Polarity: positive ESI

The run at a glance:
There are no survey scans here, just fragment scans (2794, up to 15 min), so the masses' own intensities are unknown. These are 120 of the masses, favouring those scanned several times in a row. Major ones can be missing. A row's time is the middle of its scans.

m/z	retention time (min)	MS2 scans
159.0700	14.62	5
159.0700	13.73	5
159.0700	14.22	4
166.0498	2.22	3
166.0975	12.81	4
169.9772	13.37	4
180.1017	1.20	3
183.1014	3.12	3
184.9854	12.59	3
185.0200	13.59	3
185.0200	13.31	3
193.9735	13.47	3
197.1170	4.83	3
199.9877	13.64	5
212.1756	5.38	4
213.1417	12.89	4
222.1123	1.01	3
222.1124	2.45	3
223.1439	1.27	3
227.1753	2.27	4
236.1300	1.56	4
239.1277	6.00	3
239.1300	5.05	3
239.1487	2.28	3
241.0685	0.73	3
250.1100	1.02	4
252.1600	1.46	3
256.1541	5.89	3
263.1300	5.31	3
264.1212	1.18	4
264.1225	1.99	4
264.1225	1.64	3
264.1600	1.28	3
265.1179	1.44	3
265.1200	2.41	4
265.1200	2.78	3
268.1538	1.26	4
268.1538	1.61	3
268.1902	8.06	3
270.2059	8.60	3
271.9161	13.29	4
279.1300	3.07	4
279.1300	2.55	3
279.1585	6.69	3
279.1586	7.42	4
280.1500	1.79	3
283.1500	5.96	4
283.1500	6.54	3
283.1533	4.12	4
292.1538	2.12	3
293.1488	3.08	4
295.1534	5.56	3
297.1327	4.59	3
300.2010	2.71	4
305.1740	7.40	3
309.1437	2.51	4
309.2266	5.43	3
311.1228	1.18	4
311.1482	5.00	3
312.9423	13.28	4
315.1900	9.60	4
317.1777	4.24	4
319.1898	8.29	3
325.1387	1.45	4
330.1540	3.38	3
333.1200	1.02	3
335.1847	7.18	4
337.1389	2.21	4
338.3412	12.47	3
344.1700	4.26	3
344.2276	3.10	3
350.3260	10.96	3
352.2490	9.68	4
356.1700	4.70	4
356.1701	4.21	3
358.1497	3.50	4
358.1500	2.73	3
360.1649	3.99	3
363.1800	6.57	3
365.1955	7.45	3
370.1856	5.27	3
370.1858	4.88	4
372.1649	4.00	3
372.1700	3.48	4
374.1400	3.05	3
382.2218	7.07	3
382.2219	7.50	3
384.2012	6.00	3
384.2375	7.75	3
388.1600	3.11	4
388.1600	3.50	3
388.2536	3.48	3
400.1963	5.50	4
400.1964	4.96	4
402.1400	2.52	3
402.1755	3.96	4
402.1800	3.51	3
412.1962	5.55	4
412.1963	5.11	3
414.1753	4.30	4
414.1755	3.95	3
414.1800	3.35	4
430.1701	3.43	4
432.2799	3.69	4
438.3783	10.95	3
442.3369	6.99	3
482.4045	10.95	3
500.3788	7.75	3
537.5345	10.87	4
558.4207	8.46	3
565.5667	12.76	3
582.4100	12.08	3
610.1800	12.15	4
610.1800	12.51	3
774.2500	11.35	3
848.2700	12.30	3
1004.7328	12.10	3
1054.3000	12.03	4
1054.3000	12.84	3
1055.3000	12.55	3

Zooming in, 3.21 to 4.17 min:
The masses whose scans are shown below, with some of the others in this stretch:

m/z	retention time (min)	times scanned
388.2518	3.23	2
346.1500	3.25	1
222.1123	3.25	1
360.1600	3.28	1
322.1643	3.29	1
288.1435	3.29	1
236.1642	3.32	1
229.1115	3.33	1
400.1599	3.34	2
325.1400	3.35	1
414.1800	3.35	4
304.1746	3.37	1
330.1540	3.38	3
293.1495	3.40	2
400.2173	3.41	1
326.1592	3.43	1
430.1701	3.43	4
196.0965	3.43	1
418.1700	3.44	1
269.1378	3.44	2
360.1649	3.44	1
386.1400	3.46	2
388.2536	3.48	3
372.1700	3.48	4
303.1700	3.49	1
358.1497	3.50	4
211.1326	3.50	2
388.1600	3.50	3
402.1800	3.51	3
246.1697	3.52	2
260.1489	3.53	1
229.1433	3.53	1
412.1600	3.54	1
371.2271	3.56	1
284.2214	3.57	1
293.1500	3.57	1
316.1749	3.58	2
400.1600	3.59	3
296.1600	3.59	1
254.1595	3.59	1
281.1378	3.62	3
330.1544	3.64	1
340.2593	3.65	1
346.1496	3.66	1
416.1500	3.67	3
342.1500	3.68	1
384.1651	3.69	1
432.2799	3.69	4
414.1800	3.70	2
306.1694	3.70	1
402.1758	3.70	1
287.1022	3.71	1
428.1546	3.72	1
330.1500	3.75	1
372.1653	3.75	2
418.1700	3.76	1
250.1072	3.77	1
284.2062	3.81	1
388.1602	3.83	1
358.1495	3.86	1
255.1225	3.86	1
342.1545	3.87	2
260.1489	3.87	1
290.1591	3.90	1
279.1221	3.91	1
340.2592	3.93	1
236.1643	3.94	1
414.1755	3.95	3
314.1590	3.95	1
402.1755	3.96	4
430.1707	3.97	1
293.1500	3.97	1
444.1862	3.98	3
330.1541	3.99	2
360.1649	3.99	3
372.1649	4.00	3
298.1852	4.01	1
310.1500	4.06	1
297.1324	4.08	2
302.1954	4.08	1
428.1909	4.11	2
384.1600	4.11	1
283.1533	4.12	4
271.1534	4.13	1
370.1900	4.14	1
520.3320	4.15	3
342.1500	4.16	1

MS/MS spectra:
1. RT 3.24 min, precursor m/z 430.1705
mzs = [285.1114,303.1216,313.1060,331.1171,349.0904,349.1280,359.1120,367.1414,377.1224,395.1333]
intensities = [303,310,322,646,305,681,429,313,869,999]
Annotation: Ion C19H28NO10+, likely [M+NH4]+ of C19H24O10; structure open.
Annotated peaks: 395.1333 C19H23O9+ | 377.1224 C19H21O8+ | 359.1120 C19H19O7+ | 349.1280 C18H21O7+ | 349.0904 C17H17O8+ | 331.1171 C18H19O6+ | 313.1060 C18H17O5+ | 303.1216 C17H19O5+ | 285.1114 C17H17O4+

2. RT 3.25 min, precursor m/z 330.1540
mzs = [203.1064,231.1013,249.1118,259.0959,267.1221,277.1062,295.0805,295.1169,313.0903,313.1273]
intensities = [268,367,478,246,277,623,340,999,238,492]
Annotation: Ion C15H24NO7+, likely [M+NH4]+ of C15H20O7; structure open.
Annotated peaks: 313.1273 C15H21O7+ | 295.1169 C15H19O6+ | 277.1062 C15H17O5+ | 267.1221 C14H19O5+ | 259.0959 C15H15O4+ | 249.1118 C14H17O4+ | 231.1013 C14H15O3+ | 203.1064 C13H15O2+

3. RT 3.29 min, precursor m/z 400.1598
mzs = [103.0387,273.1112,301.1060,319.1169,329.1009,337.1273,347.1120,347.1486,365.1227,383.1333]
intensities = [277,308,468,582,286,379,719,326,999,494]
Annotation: Ion formula C18H26NO9+; adduct and structure open.
Annotated peaks: 383.1333 C18H23O9+ | 365.1227 C18H21O8+ | 347.1120 C18H19O7+ | 337.1273 C17H21O7+ | 329.1009 C18H17O6+ | 319.1169 C17H19O6+ | 301.1060 C17H17O5+ | 273.1112 C16H17O4+ | 103.0387 C4H7O3+

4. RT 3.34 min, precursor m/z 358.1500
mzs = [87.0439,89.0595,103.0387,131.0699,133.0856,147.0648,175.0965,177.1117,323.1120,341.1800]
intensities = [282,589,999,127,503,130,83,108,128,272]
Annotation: Ion C16H24NO8+, likely [M+NH4]+ of C16H20O8; structure open.
Annotated peaks: 323.1120 C16H19O7+ | 177.1117 C8H17O4+ | 175.0965 C8H15O4+ | 147.0648 C6H11O4+ | 131.0699 C6H11O3+ | 103.0387 C4H7O3+ | 89.0595 C4H9O2+ | 87.0439 C4H7O2+

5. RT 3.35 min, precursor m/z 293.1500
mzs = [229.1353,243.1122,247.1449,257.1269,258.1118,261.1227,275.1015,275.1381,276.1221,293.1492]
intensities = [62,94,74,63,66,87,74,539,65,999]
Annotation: Ion formula C15H21N2O4+; adduct and structure open.
Annotated peaks: 293.1492 precursor | 276.1221 C15H18NO4+ | 275.1381 C15H19N2O3+ | 261.1227 C14H17N2O3+ | 258.1118 C15H16NO3+ | 243.1122 C14H15N2O2+

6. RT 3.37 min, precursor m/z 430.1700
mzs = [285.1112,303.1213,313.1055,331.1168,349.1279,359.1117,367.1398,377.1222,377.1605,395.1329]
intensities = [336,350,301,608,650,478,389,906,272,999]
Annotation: Ion C19H28NO10+, likely [M+NH4]+ of C19H24O10; structure open.
Annotated peaks: 395.1329 C19H23O9+ | 377.1222 C19H21O8+ | 359.1117 C19H19O7+ | 349.1279 C18H21O7+ | 331.1168 C18H19O6+ | 313.1055 C18H17O5+ | 303.1213 C17H19O5+ | 285.1112 C17H17O4+

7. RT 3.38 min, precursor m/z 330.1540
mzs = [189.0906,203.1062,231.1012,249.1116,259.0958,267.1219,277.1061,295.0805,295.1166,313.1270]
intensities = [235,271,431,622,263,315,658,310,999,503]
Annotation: Ion C15H24NO7+, likely [M+NH4]+ of C15H20O7; structure open.
Annotated peaks: 313.1270 C15H21O7+ | 295.1166 C15H19O6+ | 277.1061 C15H17O5+ | 267.1219 C14H19O5+ | 259.0958 C15H15O4+ | 249.1116 C14H17O4+ | 231.1012 C14H15O3+ | 203.1062 C13H15O2+ | 189.0906 C12H13O2+

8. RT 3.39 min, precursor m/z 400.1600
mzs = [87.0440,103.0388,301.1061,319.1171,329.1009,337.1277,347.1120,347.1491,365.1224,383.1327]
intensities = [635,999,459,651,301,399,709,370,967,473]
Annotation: Ion C18H26NO9+, likely [M+NH4]+ of C18H22O9; structure open.
Annotated peaks: 383.1327 C18H23O9+ | 365.1224 C18H21O8+ | 347.1120 C18H19O7+ | 337.1277 C17H21O7+ | 329.1009 C18H17O6+ | 319.1171 C17H19O6+ | 301.1061 C17H17O5+ | 103.0388 C4H7O3+ | 87.0440 C4H7O2+

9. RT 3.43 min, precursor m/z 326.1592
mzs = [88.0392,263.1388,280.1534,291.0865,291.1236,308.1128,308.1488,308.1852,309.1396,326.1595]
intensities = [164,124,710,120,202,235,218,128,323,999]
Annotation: Ion C16H24NO6+, likely [M+H]+ of C16H23NO6; structure open.
Annotated peaks: 326.1595 precursor | 308.1488 C16H22NO5+ | 280.1534 C15H22NO4+ | 88.0392 C3H6NO2+

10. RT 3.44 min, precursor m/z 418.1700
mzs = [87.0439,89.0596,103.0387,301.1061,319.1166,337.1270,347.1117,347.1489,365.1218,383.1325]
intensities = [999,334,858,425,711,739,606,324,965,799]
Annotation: Ion C18H28NO10+, likely [M+NH4]+ of C18H24O10; structure open.
Annotated peaks: 383.1325 C18H23O9+ | 365.1218 C18H21O8+ | 347.1117 C18H19O7+ | 337.1270 C17H21O7+ | 319.1166 C17H19O6+ | 301.1061 C17H17O5+ | 103.0387 C4H7O3+ | 89.0596 C4H9O2+ | 87.0439 C4H7O2+

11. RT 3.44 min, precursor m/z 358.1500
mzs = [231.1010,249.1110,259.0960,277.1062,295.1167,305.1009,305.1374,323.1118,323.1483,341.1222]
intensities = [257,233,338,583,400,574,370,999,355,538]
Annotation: Ion C16H24NO8+, likely [M+NH4]+ of C16H20O8; structure open.
Annotated peaks: 341.1222 C16H21O8+ | 323.1118 C16H19O7+ | 305.1009 C16H17O6+ | 295.1167 C15H19O6+ | 277.1062 C15H17O5+ | 259.0960 C15H15O4+ | 249.1110 C14H17O4+ | 231.1010 C14H15O3+

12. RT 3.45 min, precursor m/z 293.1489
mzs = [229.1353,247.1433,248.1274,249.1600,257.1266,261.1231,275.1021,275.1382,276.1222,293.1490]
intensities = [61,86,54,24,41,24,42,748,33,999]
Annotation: Ion formula C15H21N2O4+; adduct and structure open.
Annotated peaks: 293.1490 precursor | 276.1222 C15H18NO4+ | 275.1382 C15H19N2O3+ | 248.1274 C14H18NO3+ | 247.1433 C14H19N2O2+

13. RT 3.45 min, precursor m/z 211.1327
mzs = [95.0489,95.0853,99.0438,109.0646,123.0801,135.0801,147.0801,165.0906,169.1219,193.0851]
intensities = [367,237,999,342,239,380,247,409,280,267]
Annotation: Ion formula C12H19O3+; adduct and structure open.
Annotated peaks: 169.1219 C10H17O2+ | 165.0906 C10H13O2+ | 147.0801 C10H11O+ | 109.0646 C7H9O+ | 99.0438 C5H7O2+ | 95.0853 C7H11+ | 95.0489 C6H7O+

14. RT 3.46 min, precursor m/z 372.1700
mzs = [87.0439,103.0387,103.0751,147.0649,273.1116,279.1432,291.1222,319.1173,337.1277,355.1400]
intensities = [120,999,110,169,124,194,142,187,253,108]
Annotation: Reads as metal adduct ion. This scan alone may not settle the call.

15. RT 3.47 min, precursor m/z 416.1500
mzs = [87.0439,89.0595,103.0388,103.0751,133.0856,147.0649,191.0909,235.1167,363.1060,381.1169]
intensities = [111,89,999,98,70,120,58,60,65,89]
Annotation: By mass alone: 147.0649 C6H11O4+, 103.0751 C5H11O2+, 103.0388 C4H7O3+, 89.0595 C4H9O2+, 87.0439 C4H7O2+. No confident formula. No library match.

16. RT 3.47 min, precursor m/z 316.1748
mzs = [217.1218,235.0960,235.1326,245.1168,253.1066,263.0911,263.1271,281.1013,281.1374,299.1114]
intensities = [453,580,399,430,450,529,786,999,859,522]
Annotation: Ion formula C15H26NO6+; adduct and structure open.
Annotated peaks: 281.1374 C15H21O5+ | 263.1271 C15H19O4+ | 253.1066 C13H17O5+ | 245.1168 C15H17O3+ | 235.1326 C14H19O3+ | 235.0960 C13H15O4+ | 217.1218 C14H17O2+

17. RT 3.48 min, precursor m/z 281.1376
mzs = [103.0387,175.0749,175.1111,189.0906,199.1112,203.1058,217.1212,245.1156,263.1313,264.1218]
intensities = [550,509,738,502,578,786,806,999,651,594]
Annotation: Neutral losses: 2 H2O to 245.1156, CH2O2 + H2O to 217.1212. By mass alone: 103.0387 C4H7O3+. No confident formula. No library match.

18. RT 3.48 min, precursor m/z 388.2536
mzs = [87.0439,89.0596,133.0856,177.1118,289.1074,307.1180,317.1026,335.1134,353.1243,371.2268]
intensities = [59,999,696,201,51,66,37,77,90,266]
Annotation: [M+NH4]+ of C16H34O9, probably Octaethylene glycol, OCCOCCOCCOCCOCCOCCOCCOCCO.
Annotated peaks: 371.2268 C16H35O9+ | 177.1118 C8H17O4+ (piece *CCOCCOCCOCCO) | 89.0596 C4H9O2+ (piece *CCOCCO) | 87.0439 C4H7O2+
Candidates for C16H34O9 [M+NH4]+, with the chance of each: Octaethylene glycol, OCCOCCOCCOCCOCCOCCOCCOCCO (0.87) | other (0.13)

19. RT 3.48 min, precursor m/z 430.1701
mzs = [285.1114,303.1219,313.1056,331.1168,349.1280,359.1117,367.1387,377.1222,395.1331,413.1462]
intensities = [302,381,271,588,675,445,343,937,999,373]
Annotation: Ion C19H28NO10+, likely [M+NH4]+ of C19H24O10; structure open.
Annotated peaks: 395.1331 C19H23O9+ | 377.1222 C19H21O8+ | 367.1387 C18H23O8+ | 359.1117 C19H19O7+ | 349.1280 C18H21O7+ | 331.1168 C18H19O6+ | 313.1056 C18H17O5+ | 303.1219 C17H19O5+ | 285.1114 C17H17O4+

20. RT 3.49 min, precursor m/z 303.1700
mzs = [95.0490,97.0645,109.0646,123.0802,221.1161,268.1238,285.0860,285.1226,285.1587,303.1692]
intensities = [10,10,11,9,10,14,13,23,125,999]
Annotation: Tentative composition C17H23N2O3+. The call may need more than this one scan.
Annotated peaks: 303.1692 precursor | 285.1587 C17H21N2O2+ | 221.1161 C13H17O3+ | 109.0646 C7H9O+ | 97.0645 C6H9O+ | 95.0490 C6H7O+

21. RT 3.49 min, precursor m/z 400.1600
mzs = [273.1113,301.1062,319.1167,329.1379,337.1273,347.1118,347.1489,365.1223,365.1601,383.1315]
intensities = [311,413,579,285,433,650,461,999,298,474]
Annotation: Ion C18H26NO9+, likely [M+NH4]+ of C18H22O9; structure open.
Annotated peaks: 365.1223 C18H21O8+ | 347.1118 C18H19O7+ | 337.1273 C17H21O7+ | 319.1167 C17H19O6+ | 301.1062 C17H17O5+ | 273.1113 C16H17O4+

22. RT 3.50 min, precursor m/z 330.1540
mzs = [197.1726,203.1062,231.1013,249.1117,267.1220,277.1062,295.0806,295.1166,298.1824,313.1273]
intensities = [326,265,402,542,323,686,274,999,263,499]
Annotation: Ion C15H24NO7+, likely [M+NH4]+ of C15H20O7; structure open.
Annotated peaks: 313.1273 C15H21O7+ | 295.1166 C15H19O6+ | 277.1062 C15H17O5+ | 267.1220 C14H19O5+ | 249.1117 C14H17O4+ | 231.1013 C14H15O3+ | 203.1062 C13H15O2+

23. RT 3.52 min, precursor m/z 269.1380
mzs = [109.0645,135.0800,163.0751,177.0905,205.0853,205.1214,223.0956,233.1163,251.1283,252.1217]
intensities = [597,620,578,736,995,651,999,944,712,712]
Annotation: Ion formula C14H21O5+; adduct and structure open.
Annotated peaks: 251.1283 C14H19O4+ | 233.1163 C14H17O3+ | 223.0956 C12H15O4+ | 205.1214 C13H17O2+ | 205.0853 C12H13O3+ | 177.0905 C11H13O2+ | 163.0751 C10H11O2+ | 109.0645 C7H9O+

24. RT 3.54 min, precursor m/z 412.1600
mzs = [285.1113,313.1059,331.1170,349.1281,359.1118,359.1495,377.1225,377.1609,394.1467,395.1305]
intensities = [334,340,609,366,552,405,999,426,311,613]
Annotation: Ion C19H26NO9+, likely [M+NH4]+ of C19H22O9; structure open.
Annotated peaks: 377.1225 C19H21O8+ | 359.1118 C19H19O7+ | 349.1281 C18H21O7+ | 331.1170 C18H19O6+ | 313.1059 C18H17O5+ | 285.1113 C17H17O4+

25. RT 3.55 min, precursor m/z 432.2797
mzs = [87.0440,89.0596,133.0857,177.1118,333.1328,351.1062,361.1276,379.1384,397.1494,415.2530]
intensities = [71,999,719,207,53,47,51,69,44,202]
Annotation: [M+NH4]+ of C18H38O10, probably Nonaethylene glycol, OCCOCCOCCOCCOCCOCCOCCOCCOCCO.
Annotated peaks: 415.2530 C18H39O10+ | 177.1118 C8H17O4+ (piece *CCOCCOCCOCCO) | 89.0596 C4H9O2+ (piece *CCOCCO) | 87.0440 C4H7O2+
Candidates for C18H38O10 [M+NH4]+, with the chance of each: Nonaethylene glycol, OCCOCCOCCOCCOCCOCCOCCOCCOCCO (0.85) | other (0.15)

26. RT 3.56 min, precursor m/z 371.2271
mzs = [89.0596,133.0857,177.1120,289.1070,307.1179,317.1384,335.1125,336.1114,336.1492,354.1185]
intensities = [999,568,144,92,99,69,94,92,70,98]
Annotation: Comes out with scan 18, and the two masses fit one molecule, C16H34O9, as [M+NH4]+ there and [M+H]+ here. [M+H]+ of C16H34O9; best candidate, uncertain: Octaethylene glycol, OCCOCCOCCOCCOCCOCCOCCOCCO.
Annotated peaks: 177.1120 C8H17O4+ | 89.0596 C4H9O2+
Candidates for C16H34O9 [M+H]+, with the chance of each: Octaethylene glycol, OCCOCCOCCOCCOCCOCCOCCOCCO (0.63) | other (0.37)

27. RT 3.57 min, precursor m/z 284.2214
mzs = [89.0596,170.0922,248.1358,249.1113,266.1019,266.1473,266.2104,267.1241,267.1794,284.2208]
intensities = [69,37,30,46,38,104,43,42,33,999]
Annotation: Tentative composition C16H30NO3+. This scan alone may not settle the call.

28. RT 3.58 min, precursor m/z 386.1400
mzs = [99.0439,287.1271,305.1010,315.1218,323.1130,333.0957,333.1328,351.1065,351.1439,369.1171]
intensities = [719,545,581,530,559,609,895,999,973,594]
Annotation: By mass alone: 99.0439 C5H7O2+. No confident formula. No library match.

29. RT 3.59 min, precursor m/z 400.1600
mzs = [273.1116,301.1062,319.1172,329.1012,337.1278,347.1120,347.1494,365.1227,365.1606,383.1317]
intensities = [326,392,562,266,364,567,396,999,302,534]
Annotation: Ion C18H26NO9+, likely [M+NH4]+ of C18H22O9; structure open.
Annotated peaks: 365.1227 C18H21O8+ | 347.1120 C18H19O7+ | 337.1278 C17H21O7+ | 329.1012 C18H17O6+ | 319.1172 C17H19O6+ | 301.1062 C17H17O5+ | 273.1116 C16H17O4+

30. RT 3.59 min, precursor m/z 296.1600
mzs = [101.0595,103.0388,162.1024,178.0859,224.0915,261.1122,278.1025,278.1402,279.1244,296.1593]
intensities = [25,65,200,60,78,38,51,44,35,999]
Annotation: By mass alone: 162.1024 C9H12N3+, 103.0388 C4H7O3+, 101.0595 C5H9O2+. Ranked ion formulas (unconfirmed): C14H22N3O4+ 0.26. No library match.

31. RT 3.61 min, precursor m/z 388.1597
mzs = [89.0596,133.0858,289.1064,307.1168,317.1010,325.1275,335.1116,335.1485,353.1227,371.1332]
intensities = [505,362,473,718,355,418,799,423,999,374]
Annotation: Ion C17H26NO9+, likely [M+NH4]+ of C17H22O9; structure open.
Annotated peaks: 371.1332 C17H23O9+ | 353.1227 C17H21O8+ | 335.1116 C17H19O7+ | 325.1275 C16H21O7+ | 317.1010 C17H17O6+ | 307.1168 C16H19O6+ | 289.1064 C16H17O5+ | 89.0596 C4H9O2+

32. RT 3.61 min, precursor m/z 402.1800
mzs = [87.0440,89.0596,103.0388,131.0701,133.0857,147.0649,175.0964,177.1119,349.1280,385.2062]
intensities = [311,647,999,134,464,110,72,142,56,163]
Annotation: Reads as metal adduct ion. This scan alone may not settle the call.

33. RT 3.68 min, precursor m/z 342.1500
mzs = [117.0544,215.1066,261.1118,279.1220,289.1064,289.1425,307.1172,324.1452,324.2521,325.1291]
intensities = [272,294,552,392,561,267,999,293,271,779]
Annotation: By mass alone: 117.0544 C5H9O3+. No confident formula. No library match.

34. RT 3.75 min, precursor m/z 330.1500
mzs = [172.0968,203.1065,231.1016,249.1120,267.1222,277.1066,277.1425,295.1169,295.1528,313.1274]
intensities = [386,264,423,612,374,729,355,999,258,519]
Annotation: By mass alone: 172.0968 C8H14NO3+. No confident formula. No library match.

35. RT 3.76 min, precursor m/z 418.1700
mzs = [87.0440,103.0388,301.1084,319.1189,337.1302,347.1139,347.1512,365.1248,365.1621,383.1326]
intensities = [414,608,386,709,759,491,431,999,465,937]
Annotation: Tentative composition C18H28NO10+. This scan alone may not settle the call.

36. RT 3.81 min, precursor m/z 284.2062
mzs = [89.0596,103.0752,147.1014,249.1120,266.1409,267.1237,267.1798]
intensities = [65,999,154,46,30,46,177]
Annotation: [M+NH4]+ of C12H26O6; best candidate, uncertain: 2,5,8,11,14,17-Hexaoxaoctadecane, COCCOCCOCCOCCOCCOC. Likely class: Organooxygen compounds.
Annotated peaks: 267.1798 C12H27O6+ | 147.1014 C7H15O3+ | 103.0752 C5H11O2+ | 89.0596 C4H9O2+
Candidates for C12H26O6 [M+NH4]+, with the chance of each: 2,5,8,11,14,17-Hexaoxaoctadecane, COCCOCCOCCOCCOCCOC (0.55) | other (0.45)

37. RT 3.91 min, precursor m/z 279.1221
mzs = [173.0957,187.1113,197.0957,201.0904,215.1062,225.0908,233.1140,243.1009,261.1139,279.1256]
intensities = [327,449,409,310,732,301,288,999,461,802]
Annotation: Neutral losses: 2 H2O to 243.1009, 3 H2O to 225.0908, CH2O2 + H2O to 215.1062. No confident formula. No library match.

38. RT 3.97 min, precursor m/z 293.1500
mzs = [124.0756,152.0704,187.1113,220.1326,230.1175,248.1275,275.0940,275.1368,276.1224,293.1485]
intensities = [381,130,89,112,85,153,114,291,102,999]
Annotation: Ion C15H21N2O4+, likely [M+H]+ of C15H20N2O4; structure open.
Annotated peaks: 293.1485 precursor | 276.1224 C15H18NO4+ | 248.1275 C14H18NO3+ | 230.1175 C14H16NO2+ | 220.1326 C13H18NO2+ | 187.1113 C13H15O+ | 152.0704 C8H10NO2+ | 124.0756 C7H10NO+

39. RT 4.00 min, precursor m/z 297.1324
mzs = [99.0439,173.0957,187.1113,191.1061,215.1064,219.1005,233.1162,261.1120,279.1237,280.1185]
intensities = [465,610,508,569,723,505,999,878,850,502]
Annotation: Neutral losses: 2 H2O to 261.1120, CH2O2 + H2O to 233.1162. By mass alone: 99.0439 C5H7O2+. No confident formula. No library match.

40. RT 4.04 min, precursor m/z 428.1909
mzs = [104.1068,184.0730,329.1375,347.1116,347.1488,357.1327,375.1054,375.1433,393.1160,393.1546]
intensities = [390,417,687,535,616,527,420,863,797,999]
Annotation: Neutral losses: H2O + NH3 to 393.1546. By mass alone: 104.1068 C5H14NO+. No confident formula. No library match.

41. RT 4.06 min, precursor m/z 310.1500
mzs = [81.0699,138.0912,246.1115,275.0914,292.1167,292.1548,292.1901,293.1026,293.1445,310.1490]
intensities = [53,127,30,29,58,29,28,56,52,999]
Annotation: By mass alone: 81.0699 C6H9+. No confident formula. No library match.

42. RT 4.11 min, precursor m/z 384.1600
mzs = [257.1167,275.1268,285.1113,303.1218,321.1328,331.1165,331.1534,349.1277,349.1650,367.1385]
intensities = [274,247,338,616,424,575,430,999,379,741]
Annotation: Likely calcium adduct ion: CaC13H32N2O6S+.

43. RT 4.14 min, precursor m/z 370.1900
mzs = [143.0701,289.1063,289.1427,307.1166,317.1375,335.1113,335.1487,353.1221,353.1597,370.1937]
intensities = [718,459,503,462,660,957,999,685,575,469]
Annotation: Likely calcium adduct ion: CaC17H32NO5+.

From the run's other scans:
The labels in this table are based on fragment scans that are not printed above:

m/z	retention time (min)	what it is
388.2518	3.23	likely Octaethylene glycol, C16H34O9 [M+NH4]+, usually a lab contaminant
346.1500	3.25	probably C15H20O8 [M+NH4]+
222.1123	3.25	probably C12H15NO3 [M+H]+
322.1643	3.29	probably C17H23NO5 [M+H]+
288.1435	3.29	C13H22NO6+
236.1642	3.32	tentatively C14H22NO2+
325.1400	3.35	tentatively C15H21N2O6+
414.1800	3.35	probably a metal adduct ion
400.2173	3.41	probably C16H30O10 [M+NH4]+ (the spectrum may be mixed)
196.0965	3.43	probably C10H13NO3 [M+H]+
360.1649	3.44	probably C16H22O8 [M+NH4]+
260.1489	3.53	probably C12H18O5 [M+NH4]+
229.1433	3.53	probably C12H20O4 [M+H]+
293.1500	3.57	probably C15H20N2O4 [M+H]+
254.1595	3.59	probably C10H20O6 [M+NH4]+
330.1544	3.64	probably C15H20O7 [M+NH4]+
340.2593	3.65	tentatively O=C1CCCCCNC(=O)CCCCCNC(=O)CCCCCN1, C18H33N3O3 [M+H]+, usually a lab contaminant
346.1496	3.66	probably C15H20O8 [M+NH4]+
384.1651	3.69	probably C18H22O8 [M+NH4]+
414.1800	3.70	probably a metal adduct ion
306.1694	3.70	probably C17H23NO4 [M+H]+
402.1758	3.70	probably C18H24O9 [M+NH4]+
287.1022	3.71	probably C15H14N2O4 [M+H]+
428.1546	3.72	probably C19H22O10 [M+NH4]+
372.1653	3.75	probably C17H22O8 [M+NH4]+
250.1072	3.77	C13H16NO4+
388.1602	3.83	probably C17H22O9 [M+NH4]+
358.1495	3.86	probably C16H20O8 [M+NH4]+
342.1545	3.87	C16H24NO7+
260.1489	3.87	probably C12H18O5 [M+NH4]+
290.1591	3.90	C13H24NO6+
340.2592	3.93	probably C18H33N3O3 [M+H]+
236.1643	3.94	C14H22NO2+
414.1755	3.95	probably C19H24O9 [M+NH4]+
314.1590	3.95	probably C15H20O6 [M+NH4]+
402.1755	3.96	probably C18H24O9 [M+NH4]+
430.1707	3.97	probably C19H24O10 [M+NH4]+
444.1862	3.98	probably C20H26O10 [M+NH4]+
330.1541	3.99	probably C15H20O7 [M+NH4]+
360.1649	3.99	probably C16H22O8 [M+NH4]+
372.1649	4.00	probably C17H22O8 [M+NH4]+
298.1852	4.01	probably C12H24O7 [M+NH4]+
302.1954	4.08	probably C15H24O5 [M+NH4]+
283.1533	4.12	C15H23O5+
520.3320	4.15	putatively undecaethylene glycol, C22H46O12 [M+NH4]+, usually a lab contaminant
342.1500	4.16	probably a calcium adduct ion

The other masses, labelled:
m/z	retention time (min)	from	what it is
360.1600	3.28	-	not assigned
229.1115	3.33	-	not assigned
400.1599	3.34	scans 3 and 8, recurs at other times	probably C18H22O9 [M+NH4]+ (perhaps background, or a peak's tail)
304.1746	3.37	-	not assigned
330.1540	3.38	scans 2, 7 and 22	probably C15H20O7 [M+NH4]+
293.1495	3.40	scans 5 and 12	C15H21N2O4+
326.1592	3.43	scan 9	probably C16H23NO6 [M+H]+
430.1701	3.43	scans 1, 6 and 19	probably C19H24O10 [M+NH4]+
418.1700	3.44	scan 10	probably C18H24O10 [M+NH4]+
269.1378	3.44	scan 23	C14H21O5+
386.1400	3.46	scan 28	not assigned
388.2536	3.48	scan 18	likely Octaethylene glycol, C16H34O9 [M+NH4]+, usually a lab contaminant
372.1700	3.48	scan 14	probably a metal adduct ion
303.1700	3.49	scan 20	tentatively C17H23N2O3+
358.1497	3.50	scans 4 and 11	probably C16H20O8 [M+NH4]+
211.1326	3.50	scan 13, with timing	probably [M+H-H2O]+ of the molecule that gives 229.1433 (C12H20O4)
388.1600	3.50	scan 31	probably C17H22O9 [M+NH4]+
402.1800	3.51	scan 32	probably a metal adduct ion
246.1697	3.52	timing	probably [M+NH4]+ of the molecule that gives 229.1433 (C12H20O4)
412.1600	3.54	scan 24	probably C19H22O9 [M+NH4]+
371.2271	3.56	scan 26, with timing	probably [M+H]+ of the molecule that gives 388.2536 (likely Octaethylene glycol), usually a lab contaminant
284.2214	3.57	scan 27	tentatively C16H30NO3+
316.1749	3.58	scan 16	C15H26NO6+
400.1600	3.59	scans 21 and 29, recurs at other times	probably C18H22O9 [M+NH4]+ (perhaps background, or a peak's tail)
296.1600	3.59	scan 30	not assigned
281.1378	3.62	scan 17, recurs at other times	not assigned (perhaps background, or a peak's tail)
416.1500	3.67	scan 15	not assigned
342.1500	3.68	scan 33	not assigned
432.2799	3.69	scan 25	likely Nonaethylene glycol, C18H38O10 [M+NH4]+, usually a lab contaminant
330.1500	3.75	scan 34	not assigned
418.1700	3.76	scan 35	tentatively C18H28NO10+
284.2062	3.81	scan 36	tentatively 2,5,8,11,14,17-Hexaoxaoctadecane, C12H26O6 [M+NH4]+, usually a lab contaminant
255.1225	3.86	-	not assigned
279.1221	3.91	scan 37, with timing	probably [M+H-H2O]+ of the molecule that gives 314.1590 (C15H20O6)
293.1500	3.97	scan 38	probably C15H20N2O4 [M+H]+
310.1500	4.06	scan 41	not assigned
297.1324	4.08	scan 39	not assigned
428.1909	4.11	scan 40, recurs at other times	not assigned (perhaps background, or a peak's tail)
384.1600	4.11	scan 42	probably a calcium adduct ion
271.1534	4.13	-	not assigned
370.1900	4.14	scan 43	probably a calcium adduct ion

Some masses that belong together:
- At 3.48 min, 2 masses probably come from one molecule, likely Octaethylene glycol (C16H34O9), usually a lab contaminant: 388.2536 [M+NH4]+ and 371.2271 [M+H]+.
- At 3.53 min, 3 masses probably come from one molecule, C12H20O4: 229.1433 [M+H]+, 246.1697 [M+NH4]+ and 211.1326 [M+H-H2O]+.
- At 3.95 min, 2 masses probably come from one molecule, C15H20O6: 314.1590 [M+NH4]+ and 279.1221 [M+H-H2O]+.